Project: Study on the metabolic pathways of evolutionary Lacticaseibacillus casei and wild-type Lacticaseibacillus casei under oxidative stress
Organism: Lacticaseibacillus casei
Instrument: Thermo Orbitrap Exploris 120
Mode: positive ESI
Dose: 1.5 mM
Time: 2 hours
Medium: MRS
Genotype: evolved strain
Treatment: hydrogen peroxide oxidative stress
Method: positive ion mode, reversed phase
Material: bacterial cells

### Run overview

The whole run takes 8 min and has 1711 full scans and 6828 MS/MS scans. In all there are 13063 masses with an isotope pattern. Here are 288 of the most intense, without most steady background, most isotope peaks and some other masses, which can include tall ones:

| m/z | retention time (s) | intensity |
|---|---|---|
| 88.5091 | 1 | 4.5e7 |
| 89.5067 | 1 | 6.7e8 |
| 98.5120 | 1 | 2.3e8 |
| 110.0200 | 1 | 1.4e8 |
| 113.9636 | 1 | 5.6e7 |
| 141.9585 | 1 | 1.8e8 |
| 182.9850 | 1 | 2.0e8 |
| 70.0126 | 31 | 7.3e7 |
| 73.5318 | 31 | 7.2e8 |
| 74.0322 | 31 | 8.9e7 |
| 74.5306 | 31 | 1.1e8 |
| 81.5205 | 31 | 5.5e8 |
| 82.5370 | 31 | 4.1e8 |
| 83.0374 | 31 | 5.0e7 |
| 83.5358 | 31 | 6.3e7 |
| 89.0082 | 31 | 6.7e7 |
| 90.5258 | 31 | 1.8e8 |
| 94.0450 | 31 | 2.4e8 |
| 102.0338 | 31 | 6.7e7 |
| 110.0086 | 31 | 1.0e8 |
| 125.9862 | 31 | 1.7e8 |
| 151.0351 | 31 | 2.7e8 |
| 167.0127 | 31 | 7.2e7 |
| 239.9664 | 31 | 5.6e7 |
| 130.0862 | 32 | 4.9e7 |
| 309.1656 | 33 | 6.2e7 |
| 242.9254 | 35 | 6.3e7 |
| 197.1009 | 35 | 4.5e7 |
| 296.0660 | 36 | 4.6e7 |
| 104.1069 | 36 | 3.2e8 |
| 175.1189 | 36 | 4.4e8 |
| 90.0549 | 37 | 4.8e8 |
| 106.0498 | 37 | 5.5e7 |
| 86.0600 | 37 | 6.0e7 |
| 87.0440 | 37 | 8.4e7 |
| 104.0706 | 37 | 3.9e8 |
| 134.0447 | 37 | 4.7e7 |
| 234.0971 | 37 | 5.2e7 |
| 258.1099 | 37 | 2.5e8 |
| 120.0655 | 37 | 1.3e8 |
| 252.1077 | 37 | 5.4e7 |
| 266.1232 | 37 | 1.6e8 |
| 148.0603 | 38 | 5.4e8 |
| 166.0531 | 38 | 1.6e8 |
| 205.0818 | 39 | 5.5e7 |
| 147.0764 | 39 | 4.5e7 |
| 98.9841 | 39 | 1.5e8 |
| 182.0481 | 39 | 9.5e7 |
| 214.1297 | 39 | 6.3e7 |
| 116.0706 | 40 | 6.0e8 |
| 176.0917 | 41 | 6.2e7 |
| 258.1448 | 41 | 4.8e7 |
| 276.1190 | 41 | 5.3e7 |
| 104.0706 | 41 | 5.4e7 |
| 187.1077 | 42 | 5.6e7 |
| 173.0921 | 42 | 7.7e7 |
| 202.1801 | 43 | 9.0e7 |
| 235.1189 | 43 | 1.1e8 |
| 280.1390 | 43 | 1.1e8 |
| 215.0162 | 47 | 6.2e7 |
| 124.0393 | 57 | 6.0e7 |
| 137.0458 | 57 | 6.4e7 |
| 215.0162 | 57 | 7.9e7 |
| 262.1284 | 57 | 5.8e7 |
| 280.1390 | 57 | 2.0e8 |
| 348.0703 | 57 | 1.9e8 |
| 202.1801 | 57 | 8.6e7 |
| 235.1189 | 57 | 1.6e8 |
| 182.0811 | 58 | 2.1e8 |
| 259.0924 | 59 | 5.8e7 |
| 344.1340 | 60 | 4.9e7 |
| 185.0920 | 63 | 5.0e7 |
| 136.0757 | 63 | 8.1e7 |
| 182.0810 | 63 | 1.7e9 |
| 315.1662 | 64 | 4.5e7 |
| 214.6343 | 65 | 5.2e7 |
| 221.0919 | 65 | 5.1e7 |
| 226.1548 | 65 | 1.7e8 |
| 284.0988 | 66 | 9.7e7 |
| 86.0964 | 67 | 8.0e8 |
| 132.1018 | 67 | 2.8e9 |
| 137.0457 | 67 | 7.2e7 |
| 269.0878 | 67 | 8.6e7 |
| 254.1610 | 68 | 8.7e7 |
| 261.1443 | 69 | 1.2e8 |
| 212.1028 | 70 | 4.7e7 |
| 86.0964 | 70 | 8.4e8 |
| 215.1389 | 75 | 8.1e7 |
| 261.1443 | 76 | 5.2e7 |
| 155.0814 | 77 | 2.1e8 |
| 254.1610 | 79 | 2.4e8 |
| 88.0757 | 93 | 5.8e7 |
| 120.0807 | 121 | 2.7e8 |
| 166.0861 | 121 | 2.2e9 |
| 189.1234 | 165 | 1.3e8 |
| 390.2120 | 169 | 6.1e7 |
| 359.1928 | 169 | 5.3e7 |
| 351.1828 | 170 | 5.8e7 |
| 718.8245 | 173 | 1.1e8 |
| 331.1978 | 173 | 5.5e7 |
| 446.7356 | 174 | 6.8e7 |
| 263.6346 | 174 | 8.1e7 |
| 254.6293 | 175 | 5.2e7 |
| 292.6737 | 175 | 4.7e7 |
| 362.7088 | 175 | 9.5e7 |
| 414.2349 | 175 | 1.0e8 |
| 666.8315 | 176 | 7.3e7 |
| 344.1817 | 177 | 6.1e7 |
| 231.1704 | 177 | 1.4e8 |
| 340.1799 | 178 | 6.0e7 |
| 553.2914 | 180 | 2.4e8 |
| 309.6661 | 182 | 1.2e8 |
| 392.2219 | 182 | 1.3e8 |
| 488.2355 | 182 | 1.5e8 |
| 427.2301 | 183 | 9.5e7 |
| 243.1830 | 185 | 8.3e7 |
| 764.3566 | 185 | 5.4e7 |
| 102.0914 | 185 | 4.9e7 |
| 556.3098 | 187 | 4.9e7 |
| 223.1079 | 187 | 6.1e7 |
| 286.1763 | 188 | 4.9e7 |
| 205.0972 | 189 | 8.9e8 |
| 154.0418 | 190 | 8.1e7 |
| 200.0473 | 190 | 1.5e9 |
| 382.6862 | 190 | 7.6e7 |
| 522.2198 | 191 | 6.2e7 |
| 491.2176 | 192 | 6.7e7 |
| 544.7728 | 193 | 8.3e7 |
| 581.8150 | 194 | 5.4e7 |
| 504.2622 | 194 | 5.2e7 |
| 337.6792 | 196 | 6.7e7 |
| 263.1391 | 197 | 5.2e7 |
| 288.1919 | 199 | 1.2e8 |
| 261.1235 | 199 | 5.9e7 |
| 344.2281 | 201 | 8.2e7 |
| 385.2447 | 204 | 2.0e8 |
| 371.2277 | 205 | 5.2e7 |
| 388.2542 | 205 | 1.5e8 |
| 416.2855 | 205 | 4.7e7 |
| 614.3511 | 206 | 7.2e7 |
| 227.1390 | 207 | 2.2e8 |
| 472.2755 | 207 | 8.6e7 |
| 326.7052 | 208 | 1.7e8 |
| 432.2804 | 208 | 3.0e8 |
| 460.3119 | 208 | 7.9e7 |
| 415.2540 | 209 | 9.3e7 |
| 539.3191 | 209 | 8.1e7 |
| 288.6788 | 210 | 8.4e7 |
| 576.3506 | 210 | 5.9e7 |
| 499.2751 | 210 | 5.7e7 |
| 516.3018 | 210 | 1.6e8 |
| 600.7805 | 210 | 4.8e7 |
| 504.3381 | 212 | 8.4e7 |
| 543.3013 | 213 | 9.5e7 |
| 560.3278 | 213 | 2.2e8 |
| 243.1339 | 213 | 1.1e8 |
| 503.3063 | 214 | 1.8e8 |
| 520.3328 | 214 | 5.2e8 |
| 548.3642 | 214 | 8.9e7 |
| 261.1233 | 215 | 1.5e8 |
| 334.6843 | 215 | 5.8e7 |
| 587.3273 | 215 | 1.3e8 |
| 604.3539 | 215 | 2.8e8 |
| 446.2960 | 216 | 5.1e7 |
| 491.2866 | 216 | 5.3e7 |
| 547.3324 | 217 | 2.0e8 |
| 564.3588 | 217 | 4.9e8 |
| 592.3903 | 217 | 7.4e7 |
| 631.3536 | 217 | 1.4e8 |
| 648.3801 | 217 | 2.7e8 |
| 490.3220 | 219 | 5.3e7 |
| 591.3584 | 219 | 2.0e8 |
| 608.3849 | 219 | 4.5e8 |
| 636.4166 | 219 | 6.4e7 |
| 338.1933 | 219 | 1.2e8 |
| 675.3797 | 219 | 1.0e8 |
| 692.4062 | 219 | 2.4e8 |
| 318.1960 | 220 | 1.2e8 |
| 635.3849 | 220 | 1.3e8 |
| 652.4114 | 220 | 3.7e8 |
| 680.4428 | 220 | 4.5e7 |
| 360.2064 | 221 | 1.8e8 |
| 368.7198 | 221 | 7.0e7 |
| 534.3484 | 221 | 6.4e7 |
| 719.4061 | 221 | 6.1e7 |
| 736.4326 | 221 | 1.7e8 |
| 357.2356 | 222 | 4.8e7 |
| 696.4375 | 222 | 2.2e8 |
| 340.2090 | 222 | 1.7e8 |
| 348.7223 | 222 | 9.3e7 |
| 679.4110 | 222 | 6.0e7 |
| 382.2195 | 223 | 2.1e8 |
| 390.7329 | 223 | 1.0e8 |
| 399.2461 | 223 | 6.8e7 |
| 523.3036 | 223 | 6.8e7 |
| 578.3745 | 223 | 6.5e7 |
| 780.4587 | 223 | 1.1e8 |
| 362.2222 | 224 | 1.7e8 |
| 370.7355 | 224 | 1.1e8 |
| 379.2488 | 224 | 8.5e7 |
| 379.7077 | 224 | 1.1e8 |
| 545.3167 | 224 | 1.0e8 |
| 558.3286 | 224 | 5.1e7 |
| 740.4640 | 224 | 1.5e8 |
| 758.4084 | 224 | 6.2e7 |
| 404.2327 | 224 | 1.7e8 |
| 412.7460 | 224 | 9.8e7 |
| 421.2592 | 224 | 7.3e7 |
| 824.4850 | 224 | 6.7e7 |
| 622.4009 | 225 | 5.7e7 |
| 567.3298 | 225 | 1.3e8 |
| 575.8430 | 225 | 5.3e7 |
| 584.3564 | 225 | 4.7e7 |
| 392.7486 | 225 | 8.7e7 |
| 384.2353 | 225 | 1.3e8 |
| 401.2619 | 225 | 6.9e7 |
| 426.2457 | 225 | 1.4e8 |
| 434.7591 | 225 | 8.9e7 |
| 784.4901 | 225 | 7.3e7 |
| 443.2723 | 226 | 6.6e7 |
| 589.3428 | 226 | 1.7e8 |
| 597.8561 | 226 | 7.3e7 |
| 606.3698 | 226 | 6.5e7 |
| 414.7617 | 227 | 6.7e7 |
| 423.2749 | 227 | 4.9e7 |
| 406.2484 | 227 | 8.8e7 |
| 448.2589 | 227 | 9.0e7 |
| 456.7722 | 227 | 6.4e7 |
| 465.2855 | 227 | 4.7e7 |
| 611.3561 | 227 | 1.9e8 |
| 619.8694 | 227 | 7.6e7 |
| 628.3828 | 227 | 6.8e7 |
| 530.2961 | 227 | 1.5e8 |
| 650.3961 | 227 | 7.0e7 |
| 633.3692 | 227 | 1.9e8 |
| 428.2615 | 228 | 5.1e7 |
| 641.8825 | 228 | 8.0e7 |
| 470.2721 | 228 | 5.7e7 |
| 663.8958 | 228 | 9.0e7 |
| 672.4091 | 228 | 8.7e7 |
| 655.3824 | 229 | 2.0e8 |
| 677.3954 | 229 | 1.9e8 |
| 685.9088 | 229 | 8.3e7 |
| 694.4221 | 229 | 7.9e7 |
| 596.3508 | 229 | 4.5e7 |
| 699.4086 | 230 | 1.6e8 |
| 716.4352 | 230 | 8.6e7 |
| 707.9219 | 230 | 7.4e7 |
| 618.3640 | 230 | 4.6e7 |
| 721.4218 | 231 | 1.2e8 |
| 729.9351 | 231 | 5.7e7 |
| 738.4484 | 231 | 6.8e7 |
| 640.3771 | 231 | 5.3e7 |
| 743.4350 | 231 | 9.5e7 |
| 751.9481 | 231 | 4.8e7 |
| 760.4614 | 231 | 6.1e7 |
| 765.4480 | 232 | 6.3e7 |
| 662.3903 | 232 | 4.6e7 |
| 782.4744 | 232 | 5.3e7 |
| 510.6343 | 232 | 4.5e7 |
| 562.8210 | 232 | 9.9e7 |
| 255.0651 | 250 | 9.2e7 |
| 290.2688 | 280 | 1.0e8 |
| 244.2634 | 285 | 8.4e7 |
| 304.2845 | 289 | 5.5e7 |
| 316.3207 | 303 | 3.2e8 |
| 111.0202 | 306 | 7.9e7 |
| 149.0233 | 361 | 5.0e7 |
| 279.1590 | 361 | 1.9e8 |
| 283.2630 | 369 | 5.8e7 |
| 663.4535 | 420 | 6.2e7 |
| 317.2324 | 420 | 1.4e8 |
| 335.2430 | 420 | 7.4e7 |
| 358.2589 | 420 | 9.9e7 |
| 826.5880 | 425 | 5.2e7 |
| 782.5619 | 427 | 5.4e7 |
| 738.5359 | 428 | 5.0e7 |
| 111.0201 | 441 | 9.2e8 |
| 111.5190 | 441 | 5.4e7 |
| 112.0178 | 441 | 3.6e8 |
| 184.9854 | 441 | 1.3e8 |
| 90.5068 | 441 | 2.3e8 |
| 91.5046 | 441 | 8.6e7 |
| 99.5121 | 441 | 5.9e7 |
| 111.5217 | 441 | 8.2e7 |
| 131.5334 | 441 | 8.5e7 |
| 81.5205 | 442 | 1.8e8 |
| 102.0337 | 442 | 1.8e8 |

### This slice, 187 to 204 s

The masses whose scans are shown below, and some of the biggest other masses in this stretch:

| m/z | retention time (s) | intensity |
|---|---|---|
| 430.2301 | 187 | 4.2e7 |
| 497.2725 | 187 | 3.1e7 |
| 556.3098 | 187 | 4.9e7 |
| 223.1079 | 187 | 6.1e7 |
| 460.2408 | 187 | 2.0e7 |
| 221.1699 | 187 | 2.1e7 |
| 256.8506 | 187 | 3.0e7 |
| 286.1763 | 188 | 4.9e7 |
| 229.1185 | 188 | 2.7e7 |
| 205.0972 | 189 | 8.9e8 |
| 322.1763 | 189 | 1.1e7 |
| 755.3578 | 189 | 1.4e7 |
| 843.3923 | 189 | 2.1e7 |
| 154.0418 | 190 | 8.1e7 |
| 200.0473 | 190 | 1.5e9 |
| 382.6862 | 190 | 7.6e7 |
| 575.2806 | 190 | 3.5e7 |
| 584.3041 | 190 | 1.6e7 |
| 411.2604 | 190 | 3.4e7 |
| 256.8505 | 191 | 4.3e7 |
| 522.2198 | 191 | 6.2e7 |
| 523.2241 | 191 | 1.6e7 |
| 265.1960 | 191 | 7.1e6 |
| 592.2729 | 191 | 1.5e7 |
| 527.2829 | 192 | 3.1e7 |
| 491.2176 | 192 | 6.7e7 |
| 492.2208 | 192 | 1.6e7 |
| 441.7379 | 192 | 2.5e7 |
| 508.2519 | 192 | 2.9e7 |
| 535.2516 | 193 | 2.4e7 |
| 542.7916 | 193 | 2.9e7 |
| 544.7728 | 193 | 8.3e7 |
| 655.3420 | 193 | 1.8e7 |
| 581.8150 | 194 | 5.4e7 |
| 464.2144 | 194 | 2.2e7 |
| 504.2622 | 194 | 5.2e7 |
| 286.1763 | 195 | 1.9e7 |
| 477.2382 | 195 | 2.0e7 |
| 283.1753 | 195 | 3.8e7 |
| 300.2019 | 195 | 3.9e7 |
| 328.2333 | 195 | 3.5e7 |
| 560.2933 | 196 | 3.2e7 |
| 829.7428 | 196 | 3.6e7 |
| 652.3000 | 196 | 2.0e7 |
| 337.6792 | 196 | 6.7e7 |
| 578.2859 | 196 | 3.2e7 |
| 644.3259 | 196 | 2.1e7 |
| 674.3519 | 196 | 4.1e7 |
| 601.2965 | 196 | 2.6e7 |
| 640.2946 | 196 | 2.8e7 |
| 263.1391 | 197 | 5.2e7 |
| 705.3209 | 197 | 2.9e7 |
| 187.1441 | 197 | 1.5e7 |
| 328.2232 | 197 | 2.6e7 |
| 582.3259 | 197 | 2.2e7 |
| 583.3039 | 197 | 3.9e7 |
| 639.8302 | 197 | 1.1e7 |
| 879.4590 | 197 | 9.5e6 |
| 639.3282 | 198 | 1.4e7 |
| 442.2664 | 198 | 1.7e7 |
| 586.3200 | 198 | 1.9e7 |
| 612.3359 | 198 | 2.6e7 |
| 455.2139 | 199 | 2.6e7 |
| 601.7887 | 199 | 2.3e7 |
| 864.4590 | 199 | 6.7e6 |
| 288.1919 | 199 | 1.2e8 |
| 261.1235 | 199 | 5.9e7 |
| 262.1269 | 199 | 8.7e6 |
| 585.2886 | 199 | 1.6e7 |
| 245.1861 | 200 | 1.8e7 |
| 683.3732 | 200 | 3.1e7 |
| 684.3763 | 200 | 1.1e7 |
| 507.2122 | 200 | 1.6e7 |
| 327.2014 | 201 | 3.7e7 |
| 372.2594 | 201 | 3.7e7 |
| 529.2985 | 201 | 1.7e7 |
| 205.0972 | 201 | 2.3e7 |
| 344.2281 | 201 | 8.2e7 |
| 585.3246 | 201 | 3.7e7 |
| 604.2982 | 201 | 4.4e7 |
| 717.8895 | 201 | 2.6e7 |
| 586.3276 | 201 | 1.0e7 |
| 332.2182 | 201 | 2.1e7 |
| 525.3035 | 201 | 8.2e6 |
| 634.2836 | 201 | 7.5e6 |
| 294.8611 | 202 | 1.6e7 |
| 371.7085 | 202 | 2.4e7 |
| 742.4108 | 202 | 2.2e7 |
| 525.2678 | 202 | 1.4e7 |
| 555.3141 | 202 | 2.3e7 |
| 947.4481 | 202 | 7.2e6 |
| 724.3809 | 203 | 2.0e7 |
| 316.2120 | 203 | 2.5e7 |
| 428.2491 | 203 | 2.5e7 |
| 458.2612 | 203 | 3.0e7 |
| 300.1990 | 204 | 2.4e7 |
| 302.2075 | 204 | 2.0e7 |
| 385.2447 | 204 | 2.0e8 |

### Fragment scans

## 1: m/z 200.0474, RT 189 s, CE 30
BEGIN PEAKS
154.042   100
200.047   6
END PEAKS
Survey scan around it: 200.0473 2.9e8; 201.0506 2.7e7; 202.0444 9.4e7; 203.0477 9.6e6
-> Tentatively Fenclonine, NC(Cc1ccc(Cl)cc1)C(=O)O (C9H10ClNO2, [M+H]+). Class: Carboxylic acids and derivatives.
Ranked candidates for C9H10ClNO2 [M+H]+:
Fenclonine, NC(Cc1ccc(Cl)cc1)C(=O)O (0.55)
2-Chloro-phenylalanine, NC(Cc1ccccc1Cl)C(=O)O (0.14)
3-chloro-phenylalanine, NC(Cc1cccc(Cl)c1)C(=O)O (0.09)
other (0.22)
Peak assignments:
154.042 C8H9ClN+ loss of CH2O2
200.047 precursor

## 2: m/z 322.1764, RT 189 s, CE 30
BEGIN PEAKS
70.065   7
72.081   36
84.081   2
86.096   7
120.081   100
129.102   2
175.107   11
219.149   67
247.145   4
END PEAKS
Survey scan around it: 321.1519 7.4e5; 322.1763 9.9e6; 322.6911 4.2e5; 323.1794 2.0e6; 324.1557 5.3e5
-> Likely Phe-Val-Gly, CC(C)C(NC(=O)C(N)Cc1ccccc1)C(=O)NCC(=O)O or a close isomer (C16H23N3O4, [M+H]+).
Peak assignments:
70.065 C4H8N+
72.081 C4H10N+
86.096 C5H12N+
120.081 C8H10N+
175.107 C7H15N2O3+
219.149 C13H19N2O+

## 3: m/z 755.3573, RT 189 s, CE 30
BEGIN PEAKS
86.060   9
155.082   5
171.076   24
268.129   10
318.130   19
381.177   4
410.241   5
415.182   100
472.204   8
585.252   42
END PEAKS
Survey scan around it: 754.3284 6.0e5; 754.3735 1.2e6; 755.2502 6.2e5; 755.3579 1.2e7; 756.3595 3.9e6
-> Ion formula probably C32H51N8O13+.
Peak assignments:
86.060 C4H8NO+
155.082 C7H11N2O2+
171.076 C7H11N2O3+
318.130 C12H20N3O7+
381.177 C17H25N4O6+
415.182 C17H27N4O8+
472.204 C19H30N5O9+
585.252 C24H37N6O11+

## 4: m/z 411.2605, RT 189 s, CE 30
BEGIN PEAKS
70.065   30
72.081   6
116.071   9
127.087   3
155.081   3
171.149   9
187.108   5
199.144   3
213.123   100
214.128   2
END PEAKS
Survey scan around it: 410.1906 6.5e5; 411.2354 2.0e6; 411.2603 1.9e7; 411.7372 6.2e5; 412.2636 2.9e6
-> Likely CC(C)C(N)C(=O)NC(C(=O)N1CCCC1C(=O)N1CCCC1C(=O)O)C(C)C or a close isomer (C20H34N4O5, [M+H]+). Class: Polypeptides.
Peak assignments:
70.065 C4H8N+
72.081 C4H10N+
116.071 C5H10NO2+
171.149 C9H19N2O+
187.108 C8H15N2O3+
213.123 C10H17N2O3+

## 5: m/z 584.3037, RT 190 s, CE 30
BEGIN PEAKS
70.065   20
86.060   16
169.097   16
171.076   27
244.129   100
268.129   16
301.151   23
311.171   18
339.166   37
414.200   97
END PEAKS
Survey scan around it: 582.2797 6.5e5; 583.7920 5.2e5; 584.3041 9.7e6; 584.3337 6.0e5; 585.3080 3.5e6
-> Ion formula probably C25H42N7O9+.
Peak assignments:
70.065 C4H8N+
86.060 C4H8NO+
169.097 C8H13N2O2+
171.076 C7H11N2O3+
244.129 C10H18N3O4+
301.151 C12H21N4O5+
311.171 C14H23N4O4+
339.166 C15H23N4O5+
414.200 C19H30N2O8+•

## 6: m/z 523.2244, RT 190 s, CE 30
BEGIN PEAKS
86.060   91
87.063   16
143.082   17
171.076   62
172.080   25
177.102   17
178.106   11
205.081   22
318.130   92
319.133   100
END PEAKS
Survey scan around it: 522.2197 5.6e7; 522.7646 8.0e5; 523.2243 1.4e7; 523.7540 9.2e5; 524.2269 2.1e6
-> Ion C23H32N5O9+, likely [M+H]+ of C23H31N5O9; structure open. What was isolated is the M+1 isotope of that ion.

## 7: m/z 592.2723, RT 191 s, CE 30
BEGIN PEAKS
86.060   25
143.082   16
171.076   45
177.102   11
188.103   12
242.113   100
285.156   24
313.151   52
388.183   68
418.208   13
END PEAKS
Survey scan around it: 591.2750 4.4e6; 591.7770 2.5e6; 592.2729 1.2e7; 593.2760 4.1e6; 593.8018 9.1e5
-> Ion C26H38N7O9+, likely [M+H]+ of C26H37N7O9; structure open.
Ranked candidates for C26H37N7O9 [M+H]+:
CC(NC(=O)CNC(=O)C1CC(O)CN1C(=O)C(Cc1ccccc1)NC(=O)CN)C(=O)NC(C)C(=O)NCC(=O)O (in silico) (0.15)
other (0.85)
Peak assignments:
86.060 C4H8NO+
143.082 C6H11N2O2+
171.076 C7H11N2O3+
177.102 C10H13N2O+
188.103 C7H14N3O3+
242.113 C10H16N3O4+
285.156 C12H21N4O4+
313.151 C13H21N4O5+
388.183 C15H26N5O7+
418.208 C20H28N5O5+

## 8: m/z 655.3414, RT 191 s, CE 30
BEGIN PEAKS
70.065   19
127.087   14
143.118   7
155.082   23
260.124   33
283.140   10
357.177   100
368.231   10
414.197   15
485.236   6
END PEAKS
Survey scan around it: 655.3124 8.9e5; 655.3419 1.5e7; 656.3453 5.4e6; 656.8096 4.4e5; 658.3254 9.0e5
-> Ion formula probably C28H47N8O10+.
Peak assignments:
70.065 C4H8N+
127.087 C6H11N2O+
143.118 C7H15N2O+
155.082 C7H11N2O2+
260.124 C10H18N3O5+
283.140 C12H19N4O4+
357.177 C15H25N4O6+
485.236 C20H33N6O8+

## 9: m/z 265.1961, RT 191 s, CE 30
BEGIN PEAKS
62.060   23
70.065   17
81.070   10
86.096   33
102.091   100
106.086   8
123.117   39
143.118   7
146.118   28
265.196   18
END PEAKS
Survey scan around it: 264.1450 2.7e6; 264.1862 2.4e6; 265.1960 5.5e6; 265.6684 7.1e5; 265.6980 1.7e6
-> Small ions: 146.118 C7H16NO2+, 106.086 C4H12NO2+, 102.091 C5H12NO+, 86.096 C5H12N+, 81.070 C6H9+, 62.060 C2H8NO+.

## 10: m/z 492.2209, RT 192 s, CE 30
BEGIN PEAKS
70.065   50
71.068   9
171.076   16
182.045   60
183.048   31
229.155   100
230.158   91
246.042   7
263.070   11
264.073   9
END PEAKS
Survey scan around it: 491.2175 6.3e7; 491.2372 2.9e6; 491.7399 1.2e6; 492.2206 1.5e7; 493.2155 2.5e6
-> Small ions: 171.076 C7H11N2O3+, 70.065 C4H8N+.

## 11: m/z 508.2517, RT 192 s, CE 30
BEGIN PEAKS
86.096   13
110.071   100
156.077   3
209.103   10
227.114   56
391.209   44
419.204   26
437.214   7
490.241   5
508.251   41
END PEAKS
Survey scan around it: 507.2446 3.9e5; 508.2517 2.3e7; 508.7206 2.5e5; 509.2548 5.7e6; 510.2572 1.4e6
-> Ion C22H34N7O7+, likely [M+H]+ of C22H33N7O7; structure open.
Ranked candidates for C22H33N7O7 [M+H]+:
CC(C)CC(NC(=O)CNC(=O)C1CCC(=O)N1)C(=O)NC(Cc1cnc[nH]1)C(=O)NC(C)C(=O)O (in silico) (0.12)
CCC(C)C(NC(=O)CNC(=O)C1CCC(=O)N1)C(=O)NC(Cc1cnc[nH]1)C(=O)NC(C)C(=O)O (in silico) (0.07)
other (0.81)
Peak assignments:
86.096 C5H12N+
110.071 C5H8N3+
209.103 C9H13N4O2+
227.114 C9H15N4O3+
391.209 C18H27N6O4+
419.204 C19H27N6O5+ loss of C3H7NO2
437.214 C19H29N6O6+ loss of C3H5NO
490.241 C22H32N7O6+ loss of H2O
508.251 precursor

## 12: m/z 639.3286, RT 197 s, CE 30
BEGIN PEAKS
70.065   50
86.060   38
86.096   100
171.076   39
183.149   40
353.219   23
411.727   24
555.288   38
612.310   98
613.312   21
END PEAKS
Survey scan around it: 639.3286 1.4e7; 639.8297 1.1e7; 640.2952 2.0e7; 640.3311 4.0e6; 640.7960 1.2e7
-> Small ions: 171.076 C7H11N2O3+, 86.096 C5H12N+, 86.060 C4H8NO+, 70.065 C4H8N+.

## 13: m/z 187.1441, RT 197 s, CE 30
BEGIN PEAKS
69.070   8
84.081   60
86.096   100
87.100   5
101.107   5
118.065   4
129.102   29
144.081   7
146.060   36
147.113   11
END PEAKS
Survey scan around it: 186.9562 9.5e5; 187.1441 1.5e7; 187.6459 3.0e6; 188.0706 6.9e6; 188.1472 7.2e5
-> Ion C9H19N2O2+, likely [M+H]+ of C9H18N2O2; structure open.
Peak assignments:
69.070 C5H9+
84.081 C5H10N+
86.096 C5H12N+
101.107 C5H13N2+ loss of C4H6O2
129.102 C6H13N2O+ loss of C3H6O
147.113 C6H15N2O2+ loss of C3H4

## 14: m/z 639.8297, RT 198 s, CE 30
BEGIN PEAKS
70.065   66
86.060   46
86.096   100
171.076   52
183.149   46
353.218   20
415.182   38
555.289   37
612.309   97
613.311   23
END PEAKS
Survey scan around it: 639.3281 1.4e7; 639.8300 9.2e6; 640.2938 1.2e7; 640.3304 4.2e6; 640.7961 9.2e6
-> Small ions: 171.076 C7H11N2O3+, 86.096 C5H12N+, 86.060 C4H8NO+, 70.065 C4H8N+. The spectrum may be mixed.

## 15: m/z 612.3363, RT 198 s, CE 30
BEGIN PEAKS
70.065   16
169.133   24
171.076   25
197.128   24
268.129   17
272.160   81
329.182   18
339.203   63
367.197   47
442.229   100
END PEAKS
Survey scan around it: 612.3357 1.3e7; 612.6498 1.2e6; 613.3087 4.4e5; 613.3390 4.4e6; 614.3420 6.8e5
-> Ion formula probably C27H46N7O9+.
Peak assignments:
70.065 C4H8N+
169.133 C9H17N2O+
171.076 C7H11N2O3+
197.128 C10H17N2O2+
268.129 C12H18N3O4+
272.160 C12H22N3O4+
329.182 C14H25N4O5+
339.203 C16H27N4O4+
367.197 C17H27N4O5+
442.229 C19H32N5O7+

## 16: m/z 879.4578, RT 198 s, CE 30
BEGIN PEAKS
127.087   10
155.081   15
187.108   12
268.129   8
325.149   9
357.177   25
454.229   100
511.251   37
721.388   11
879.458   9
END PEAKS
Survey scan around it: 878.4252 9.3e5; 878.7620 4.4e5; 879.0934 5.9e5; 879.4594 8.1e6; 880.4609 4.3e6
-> Small ions: 155.081 C7H11N2O2+, 127.087 C6H11N2O+.

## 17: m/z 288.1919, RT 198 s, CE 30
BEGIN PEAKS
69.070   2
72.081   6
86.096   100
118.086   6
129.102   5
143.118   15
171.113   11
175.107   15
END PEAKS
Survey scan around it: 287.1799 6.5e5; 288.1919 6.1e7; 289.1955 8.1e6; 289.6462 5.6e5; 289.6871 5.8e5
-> [M+H]+ of C13H25N3O4; a weak lead is Ile-Gly-Val, CCC(C)C(N)C(=O)NCC(=O)NC(C(=O)O)C(C)C or something close to it. Class: Polypeptides.
Peak assignments:
72.081 C4H10N+
86.096 C5H12N+
118.086 C5H12NO2+
129.102 C6H13N2O+
143.118 C7H15N2O+
171.113 C8H15N2O2+
175.107 C7H15N2O3+

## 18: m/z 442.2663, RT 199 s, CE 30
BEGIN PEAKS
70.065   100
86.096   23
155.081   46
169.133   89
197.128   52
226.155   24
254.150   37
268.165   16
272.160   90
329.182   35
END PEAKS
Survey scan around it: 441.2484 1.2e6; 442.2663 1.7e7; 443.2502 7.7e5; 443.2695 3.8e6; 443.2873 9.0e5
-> [M+H]+ of C20H35N5O6; a weak lead is CCC(C)C(N)C(=O)N1CCCC1C(=O)NCC(=O)NC(C(=O)NCC(=O)O)C(C)C or something close to it. Class: Polypeptides.
Peak assignments:
70.065 C4H8N+
86.096 C5H12N+
155.081 C7H11N2O2+
169.133 C9H17N2O+
197.128 C10H17N2O2+
226.155 C11H20N3O2+
254.150 C12H20N3O3+
268.165 C13H22N3O3+
272.160 C12H22N3O4+
329.182 C14H25N4O5+

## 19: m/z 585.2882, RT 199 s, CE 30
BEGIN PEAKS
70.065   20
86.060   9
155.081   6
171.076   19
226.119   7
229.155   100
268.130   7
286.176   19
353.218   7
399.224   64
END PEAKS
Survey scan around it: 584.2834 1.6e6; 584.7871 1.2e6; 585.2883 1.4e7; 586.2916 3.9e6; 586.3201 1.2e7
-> Ion C25H41N6O10+, likely [M+H]+ of C25H40N6O10; structure open.
Peak assignments:
70.065 C4H8N+
86.060 C4H8NO+
155.081 C7H11N2O2+
171.076 C7H11N2O3+
226.119 C10H16N3O3+
229.155 C11H21N2O3+
268.130 C12H18N3O4+
286.176 C13H24N3O4+
353.218 C17H29N4O4+
399.224 C18H31N4O6+

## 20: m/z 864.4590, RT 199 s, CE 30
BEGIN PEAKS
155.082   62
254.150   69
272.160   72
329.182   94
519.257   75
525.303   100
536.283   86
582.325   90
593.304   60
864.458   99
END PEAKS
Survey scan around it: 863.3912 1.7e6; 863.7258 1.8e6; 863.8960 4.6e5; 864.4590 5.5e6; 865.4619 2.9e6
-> Small ions: 155.082 C7H11N2O2+.

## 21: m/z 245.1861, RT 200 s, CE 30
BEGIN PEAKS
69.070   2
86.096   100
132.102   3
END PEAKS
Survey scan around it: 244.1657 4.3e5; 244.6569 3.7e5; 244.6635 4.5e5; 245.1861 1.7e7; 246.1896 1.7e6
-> Ion C12H25N2O3+, likely [M+H]+ of C12H24N2O3; structure open.
Ranked candidates for C12H24N2O3 [M+H]+:
Isoleucylisoleucine, CCC(C)C(N)C(=O)NC(C(=O)O)C(C)CC (0.06)
Leucylleucine, CC(C)CC(N)C(=O)NC(CC(C)C)C(=O)O (0.05)
H-Leu-Ile-OH, CCC(C)C(NC(=O)C(N)CC(C)C)C(=O)O (0.05)
H-Ile-Leu-OH, CCC(C)C(N)C(=O)NC(CC(C)C)C(=O)O (0.04)
other (0.80)
Peak assignments:
86.096 C5H12N+

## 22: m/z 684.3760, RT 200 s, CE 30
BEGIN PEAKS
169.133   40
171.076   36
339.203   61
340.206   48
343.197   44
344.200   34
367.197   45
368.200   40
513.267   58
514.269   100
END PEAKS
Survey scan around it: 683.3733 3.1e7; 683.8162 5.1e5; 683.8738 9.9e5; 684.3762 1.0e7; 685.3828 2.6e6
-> Small ions: 171.076 C7H11N2O3+, 169.133 C9H17N2O+.

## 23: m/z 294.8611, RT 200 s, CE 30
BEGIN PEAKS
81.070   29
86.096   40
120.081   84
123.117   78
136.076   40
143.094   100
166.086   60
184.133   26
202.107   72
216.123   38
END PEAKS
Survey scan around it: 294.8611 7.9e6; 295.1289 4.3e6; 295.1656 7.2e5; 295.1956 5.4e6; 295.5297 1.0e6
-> Likely multiply charged ion. This ion alone may not settle the call. The spectrum may be mixed.

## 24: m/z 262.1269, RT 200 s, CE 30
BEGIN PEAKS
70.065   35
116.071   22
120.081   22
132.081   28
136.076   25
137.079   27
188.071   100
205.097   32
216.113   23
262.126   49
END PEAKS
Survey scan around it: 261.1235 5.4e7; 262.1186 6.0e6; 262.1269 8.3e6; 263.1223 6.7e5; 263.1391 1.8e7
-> Ion formula probably C14H17N2O3+. What was isolated is the M+1 isotope of that ion.

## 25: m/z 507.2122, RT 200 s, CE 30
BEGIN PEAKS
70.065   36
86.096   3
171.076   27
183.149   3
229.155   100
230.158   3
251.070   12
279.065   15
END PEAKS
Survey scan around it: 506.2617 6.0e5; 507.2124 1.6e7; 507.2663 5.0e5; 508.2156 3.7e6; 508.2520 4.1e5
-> Ion C20H35N4O9S+, likely [M+H]+ of C20H34N4O9S; structure open.
Peak assignments:
70.065 C4H8N+
171.076 C7H11N2O3+
229.155 C11H21N2O3+
279.065 C9H15N2O6S+

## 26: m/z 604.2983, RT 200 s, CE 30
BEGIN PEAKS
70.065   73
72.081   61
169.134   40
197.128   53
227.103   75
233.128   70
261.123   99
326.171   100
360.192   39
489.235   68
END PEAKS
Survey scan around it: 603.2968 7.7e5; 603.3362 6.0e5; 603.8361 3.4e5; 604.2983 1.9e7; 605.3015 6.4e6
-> Likely beta-casochemotide-1, CC(C)C(NC(=O)C1CCCN1C(=O)C(N)Cc1ccc(O)cc1)C(=O)NC(CCC(=O)O)C(=O)N1CCCC1C(=O)O or a close isomer (C29H41N5O9, [M+H]+).
Peak assignments:
70.065 C4H8N+
72.081 C4H10N+
169.134 C9H17N2O+
197.128 C10H17N2O2+
227.103 C10H15N2O4+
233.128 C13H17N2O2+
261.123 C14H17N2O3+
326.171 C15H24N3O5+
360.192 C19H26N3O4+
489.235 C24H33N4O7+

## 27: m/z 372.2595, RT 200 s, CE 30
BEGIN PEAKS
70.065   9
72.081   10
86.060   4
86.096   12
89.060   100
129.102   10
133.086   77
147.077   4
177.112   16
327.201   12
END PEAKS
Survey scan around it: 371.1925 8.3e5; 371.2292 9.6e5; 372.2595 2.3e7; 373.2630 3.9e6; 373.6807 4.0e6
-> Ion C16H38NO8+, likely [M+NH4]+ of C16H34O8; structure open.
Peak assignments:
89.060 C4H9O2+
133.086 C6H13O3+
177.112 C8H17O4+
327.201 C14H31O8+ loss of C2H7N

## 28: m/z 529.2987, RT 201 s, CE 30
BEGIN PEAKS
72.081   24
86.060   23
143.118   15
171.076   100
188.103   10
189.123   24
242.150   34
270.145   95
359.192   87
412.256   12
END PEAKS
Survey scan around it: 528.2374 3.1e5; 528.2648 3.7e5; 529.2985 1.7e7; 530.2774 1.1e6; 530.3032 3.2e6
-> Ion C23H41N6O8+, likely [M+H]+ of C23H40N6O8; structure open.
Peak assignments:
72.081 C4H10N+
86.060 C4H8NO+
143.118 C7H15N2O+
171.076 C7H11N2O3+
188.103 C7H14N3O3+
189.123 C8H17N2O3+
242.150 C11H20N3O3+
270.145 C12H20N3O4+
359.192 C15H27N4O6+
412.256 C19H34N5O5+

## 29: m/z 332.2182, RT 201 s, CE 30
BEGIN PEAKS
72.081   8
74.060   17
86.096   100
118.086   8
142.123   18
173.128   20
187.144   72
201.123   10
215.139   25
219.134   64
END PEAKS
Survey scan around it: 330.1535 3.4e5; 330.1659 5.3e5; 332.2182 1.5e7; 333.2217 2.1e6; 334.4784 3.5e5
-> [M+H]+ of C15H29N3O5; a weak lead is Ile-Thr-Val, CCC(C)C(N)C(=O)NC(C(=O)NC(C(=O)O)C(C)C)C(C)O or something close to it.
Ranked candidates for C15H29N3O5 [M+H]+:
Ile-Thr-Val, CCC(C)C(N)C(=O)NC(C(=O)NC(C(=O)O)C(C)C)C(C)O (0.41)
Leu-Thr-Val, CC(C)CC(N)C(=O)NC(C(=O)NC(C(=O)O)C(C)C)C(C)O (0.07)
other (0.52)
Peak assignments:
72.081 C4H10N+
74.060 C3H8NO+
86.096 C5H12N+
118.086 C5H12NO2+
142.123 C8H16NO+
173.128 C8H17N2O2+
187.144 C9H19N2O2+
201.123 C9H17N2O3+
215.139 C10H19N2O3+
219.134 C9H19N2O4+

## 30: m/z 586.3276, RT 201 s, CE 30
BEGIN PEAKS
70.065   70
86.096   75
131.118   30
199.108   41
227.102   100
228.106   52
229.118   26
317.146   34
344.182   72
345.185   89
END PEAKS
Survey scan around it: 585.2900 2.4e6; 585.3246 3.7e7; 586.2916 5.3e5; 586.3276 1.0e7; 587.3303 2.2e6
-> Ion C26H45N6O9+, likely [M+H]+ of C26H44N6O9; structure open. What was isolated is the M+1 isotope of that ion.

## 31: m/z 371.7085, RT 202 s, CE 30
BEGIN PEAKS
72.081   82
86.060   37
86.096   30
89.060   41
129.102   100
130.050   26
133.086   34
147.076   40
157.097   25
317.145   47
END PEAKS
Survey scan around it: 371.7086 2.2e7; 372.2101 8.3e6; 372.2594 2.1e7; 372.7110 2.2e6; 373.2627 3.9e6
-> Likely multiply charged ion. This ion alone may not settle the call. The spectrum may be mixed.

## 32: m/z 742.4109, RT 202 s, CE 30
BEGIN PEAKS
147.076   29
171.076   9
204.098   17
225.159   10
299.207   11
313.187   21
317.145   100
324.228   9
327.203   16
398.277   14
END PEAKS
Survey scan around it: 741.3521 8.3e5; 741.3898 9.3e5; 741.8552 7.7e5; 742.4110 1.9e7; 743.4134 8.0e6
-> Ion formula probably C32H56N9O11+.
Peak assignments:
147.076 C5H11N2O3+
171.076 C7H11N2O3+
204.098 C7H14N3O4+
225.159 C12H21N2O2+
299.207 C14H27N4O3+
313.187 C14H25N4O4+
317.145 C12H21N4O6+
324.228 C17H30N3O3+
398.277 C20H32N9+

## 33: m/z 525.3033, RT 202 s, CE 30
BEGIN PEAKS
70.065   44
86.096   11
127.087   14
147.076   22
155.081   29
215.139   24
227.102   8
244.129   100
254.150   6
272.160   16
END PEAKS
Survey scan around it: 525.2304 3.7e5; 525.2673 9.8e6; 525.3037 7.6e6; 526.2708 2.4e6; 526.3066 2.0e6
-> Ion formula probably C24H41N6O7+. This ion alone may not settle the call. The spectrum may be mixed.
Peak assignments:
70.065 C4H8N+
86.096 C5H12N+
127.087 C6H11N2O+
147.076 C5H11N2O3+
155.081 C7H11N2O2+
215.139 C10H19N2O3+
227.102 C10H15N2O4+
244.129 C10H18N3O4+
254.150 C12H20N3O3+
272.160 C12H22N3O4+

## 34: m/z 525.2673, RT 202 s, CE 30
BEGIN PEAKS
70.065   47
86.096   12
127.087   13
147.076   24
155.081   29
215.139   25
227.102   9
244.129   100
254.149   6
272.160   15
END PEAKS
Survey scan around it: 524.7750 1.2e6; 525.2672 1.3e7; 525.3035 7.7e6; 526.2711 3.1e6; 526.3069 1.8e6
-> Ion C23H37N6O8+, likely [M+H]+ of C23H36N6O8; structure open.
Peak assignments:
70.065 C4H8N+
86.096 C5H12N+
127.087 C6H11N2O+
147.076 C5H11N2O3+
155.081 C7H11N2O2+
215.139 C10H19N2O3+
227.102 C10H15N2O4+
244.129 C10H18N3O4+
254.149 C12H20N3O3+
272.160 C12H22N3O4+

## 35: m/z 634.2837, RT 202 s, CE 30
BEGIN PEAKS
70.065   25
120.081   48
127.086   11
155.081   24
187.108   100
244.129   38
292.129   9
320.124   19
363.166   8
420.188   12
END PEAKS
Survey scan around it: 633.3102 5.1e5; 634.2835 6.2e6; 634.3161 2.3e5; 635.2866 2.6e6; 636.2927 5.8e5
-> Small ions: 155.081 C7H11N2O2+, 127.086 C6H11N2O+, 120.081 C8H10N+, 70.065 C4H8N+.

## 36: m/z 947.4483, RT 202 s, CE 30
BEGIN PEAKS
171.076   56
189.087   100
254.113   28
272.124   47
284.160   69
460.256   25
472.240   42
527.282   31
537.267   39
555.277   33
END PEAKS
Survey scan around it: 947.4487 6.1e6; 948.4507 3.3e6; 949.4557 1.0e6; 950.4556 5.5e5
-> [M+H]+ of C42H62N10O15; a weak lead is CC(C)CC(NC(=O)CNC(=O)C1CC(O)CN1C(=O)C(NC(=O)CNC(=O)C1CC(O)CN1C(=O)C(Cc1ccccc1)NC(=O)CN)C(C)O)C(=O)N1CC(O)CC1C(=O)NCC(=O)O or something close to it.
Peak assignments:
171.076 C7H11N2O3+
189.087 C7H13N2O4+
254.113 C11H16N3O4+
272.124 C11H18N3O5+
284.160 C13H22N3O4+

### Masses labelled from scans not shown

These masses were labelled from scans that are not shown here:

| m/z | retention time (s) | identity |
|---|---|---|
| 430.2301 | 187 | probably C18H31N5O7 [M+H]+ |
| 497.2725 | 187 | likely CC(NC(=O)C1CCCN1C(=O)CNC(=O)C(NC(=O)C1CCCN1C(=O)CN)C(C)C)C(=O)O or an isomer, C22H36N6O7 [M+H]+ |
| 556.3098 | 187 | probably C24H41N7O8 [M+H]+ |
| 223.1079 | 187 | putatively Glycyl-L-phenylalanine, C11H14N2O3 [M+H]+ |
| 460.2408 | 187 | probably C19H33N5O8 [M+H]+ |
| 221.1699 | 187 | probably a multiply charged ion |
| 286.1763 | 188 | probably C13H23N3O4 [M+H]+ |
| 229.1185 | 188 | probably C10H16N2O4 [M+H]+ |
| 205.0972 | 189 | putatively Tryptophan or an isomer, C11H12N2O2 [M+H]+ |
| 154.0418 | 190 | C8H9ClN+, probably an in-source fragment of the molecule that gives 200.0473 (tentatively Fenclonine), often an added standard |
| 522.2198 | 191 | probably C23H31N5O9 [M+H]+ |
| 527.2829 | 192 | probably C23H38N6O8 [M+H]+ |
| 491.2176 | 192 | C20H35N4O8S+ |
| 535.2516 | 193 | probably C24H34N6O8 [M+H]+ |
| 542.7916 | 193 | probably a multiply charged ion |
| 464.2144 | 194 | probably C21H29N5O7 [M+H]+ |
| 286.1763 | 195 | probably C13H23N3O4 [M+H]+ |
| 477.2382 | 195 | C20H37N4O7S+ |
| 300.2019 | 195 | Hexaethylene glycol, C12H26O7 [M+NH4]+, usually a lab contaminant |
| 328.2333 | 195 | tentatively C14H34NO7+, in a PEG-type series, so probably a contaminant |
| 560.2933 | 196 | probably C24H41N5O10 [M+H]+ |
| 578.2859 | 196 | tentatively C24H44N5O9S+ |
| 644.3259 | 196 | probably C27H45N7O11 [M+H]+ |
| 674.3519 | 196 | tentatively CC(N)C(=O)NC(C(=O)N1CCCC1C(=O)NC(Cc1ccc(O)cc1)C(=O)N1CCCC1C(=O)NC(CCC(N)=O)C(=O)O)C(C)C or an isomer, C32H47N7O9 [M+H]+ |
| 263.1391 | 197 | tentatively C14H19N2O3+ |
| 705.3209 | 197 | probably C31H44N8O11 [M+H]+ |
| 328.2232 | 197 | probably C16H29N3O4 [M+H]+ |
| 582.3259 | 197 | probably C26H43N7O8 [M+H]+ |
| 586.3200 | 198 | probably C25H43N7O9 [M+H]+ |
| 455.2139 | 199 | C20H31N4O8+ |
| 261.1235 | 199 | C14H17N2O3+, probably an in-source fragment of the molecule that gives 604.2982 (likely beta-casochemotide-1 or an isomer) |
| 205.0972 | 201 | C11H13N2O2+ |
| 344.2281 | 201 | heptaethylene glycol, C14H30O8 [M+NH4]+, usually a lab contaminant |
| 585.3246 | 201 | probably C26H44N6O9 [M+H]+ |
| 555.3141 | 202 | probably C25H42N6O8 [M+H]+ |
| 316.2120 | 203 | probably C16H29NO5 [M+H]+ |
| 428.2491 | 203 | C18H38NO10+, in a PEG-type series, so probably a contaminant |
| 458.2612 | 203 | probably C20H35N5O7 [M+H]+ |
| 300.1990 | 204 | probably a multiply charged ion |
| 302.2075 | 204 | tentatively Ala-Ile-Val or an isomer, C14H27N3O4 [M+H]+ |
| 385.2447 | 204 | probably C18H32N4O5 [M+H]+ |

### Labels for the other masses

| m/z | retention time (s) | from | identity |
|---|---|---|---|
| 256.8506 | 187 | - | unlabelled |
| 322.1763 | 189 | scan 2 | likely Phe-Val-Gly or an isomer, C16H23N3O4 [M+H]+ |
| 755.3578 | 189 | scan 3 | tentatively C32H51N8O13+ |
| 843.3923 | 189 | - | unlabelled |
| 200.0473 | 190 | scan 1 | tentatively Fenclonine, C9H10ClNO2 [M+H]+, often an added standard |
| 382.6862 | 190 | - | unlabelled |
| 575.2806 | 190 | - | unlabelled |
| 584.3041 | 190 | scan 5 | tentatively C25H42N7O9+ |
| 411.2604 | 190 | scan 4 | likely CC(C)C(N)C(=O)NC(C(=O)N1CCCC1C(=O)N1CCCC1C(=O)O)C(C)C or an isomer, C20H34N4O5 [M+H]+ |
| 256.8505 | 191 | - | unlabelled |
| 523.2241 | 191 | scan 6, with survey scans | probably an isotope peak of 522.2198 |
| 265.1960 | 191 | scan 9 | unlabelled |
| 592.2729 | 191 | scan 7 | probably C26H37N7O9 [M+H]+ |
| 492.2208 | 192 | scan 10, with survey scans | probably an isotope peak of 491.2176 |
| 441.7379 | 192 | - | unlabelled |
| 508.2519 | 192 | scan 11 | probably C22H33N7O7 [M+H]+ |
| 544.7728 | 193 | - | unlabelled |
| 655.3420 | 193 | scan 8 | tentatively C28H47N8O10+ |
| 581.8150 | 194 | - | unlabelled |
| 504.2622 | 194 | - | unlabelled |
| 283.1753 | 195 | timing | probably [M+H]+ of the molecule that gives 300.2019 (Hexaethylene glycol), usually a lab contaminant |
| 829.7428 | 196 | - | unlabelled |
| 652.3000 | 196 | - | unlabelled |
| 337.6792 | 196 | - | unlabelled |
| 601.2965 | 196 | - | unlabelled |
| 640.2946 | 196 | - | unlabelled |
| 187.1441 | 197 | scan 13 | probably C9H18N2O2 [M+H]+ |
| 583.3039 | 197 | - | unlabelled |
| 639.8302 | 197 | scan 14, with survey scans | probably an isotope peak of 639.3282 |
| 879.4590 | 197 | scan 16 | unlabelled |
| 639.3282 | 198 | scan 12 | unlabelled |
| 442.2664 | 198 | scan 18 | tentatively CCC(C)C(N)C(=O)N1CCCC1C(=O)NCC(=O)NC(C(=O)NCC(=O)O)C(C)C or an isomer, C20H35N5O6 [M+H]+ |
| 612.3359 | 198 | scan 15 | tentatively C27H46N7O9+ |
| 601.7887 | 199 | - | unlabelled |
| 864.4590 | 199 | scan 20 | unlabelled |
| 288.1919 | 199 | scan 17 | tentatively Ile-Gly-Val or an isomer, C13H25N3O4 [M+H]+ |
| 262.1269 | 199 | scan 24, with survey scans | probably an isotope peak of 261.1235 |
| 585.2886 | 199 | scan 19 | probably C25H40N6O10 [M+H]+ |
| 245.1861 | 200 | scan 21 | probably C12H24N2O3 [M+H]+ |
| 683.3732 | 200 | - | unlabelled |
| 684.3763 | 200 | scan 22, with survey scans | probably an isotope peak of 683.3732 |
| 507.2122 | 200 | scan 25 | probably C20H34N4O9S [M+H]+ |
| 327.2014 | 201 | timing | probably [M+H]+ of the molecule that gives 344.2281 (heptaethylene glycol), usually a lab contaminant |
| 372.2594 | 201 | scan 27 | probably C16H34O8 [M+NH4]+, in a PEG-type series, so probably a contaminant |
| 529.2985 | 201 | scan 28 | probably C23H40N6O8 [M+H]+ |
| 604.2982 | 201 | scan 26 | likely beta-casochemotide-1 or an isomer, C29H41N5O9 [M+H]+ |
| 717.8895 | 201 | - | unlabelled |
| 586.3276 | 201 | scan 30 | perhaps an isotope peak of C26H45N6O9+ |
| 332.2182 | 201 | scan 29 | tentatively Ile-Thr-Val or an isomer, C15H29N3O5 [M+H]+ |
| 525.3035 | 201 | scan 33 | tentatively C24H41N6O7+ (the spectrum may be mixed) |
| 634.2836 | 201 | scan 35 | unlabelled |
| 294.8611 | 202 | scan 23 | probably a multiply charged ion |
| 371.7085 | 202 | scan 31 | probably a multiply charged ion |
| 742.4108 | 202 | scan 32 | tentatively C32H56N9O11+ |
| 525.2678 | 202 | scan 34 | probably C23H36N6O8 [M+H]+ |
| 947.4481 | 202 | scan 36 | tentatively CC(C)CC(NC(=O)CNC(=O)C1CC(O)CN1C(=O)C(NC(=O)CNC(=O)C1CC(O)CN1C(=O)C(Cc1ccccc1)NC(=O)CN)C(C)O)C(=O)N1CC(O)CC1C(=O)NCC(=O)O or an isomer, C42H62N10O15 [M+H]+ |
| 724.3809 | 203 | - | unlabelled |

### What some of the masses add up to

- At 190 s, 2 masses probably come from one molecule, tentatively Fenclonine (C9H10ClNO2), often an added standard: 200.0473 [M+H]+ and 154.0418 fragment.
- At 195 s, 2 masses probably come from one molecule, Hexaethylene glycol (C12H26O7), usually a lab contaminant: 300.2019 [M+NH4]+ and 283.1753 [M+H]+.
- At 201 s, 2 masses probably come from one molecule, likely beta-casochemotide-1 or an isomer (C29H41N5O9): 604.2982 [M+H]+ and 261.1235 fragment.
- At 201 s, 2 masses probably come from one molecule, heptaethylene glycol (C14H30O8), usually a lab contaminant: 344.2281 [M+NH4]+ and 327.2014 [M+H]+.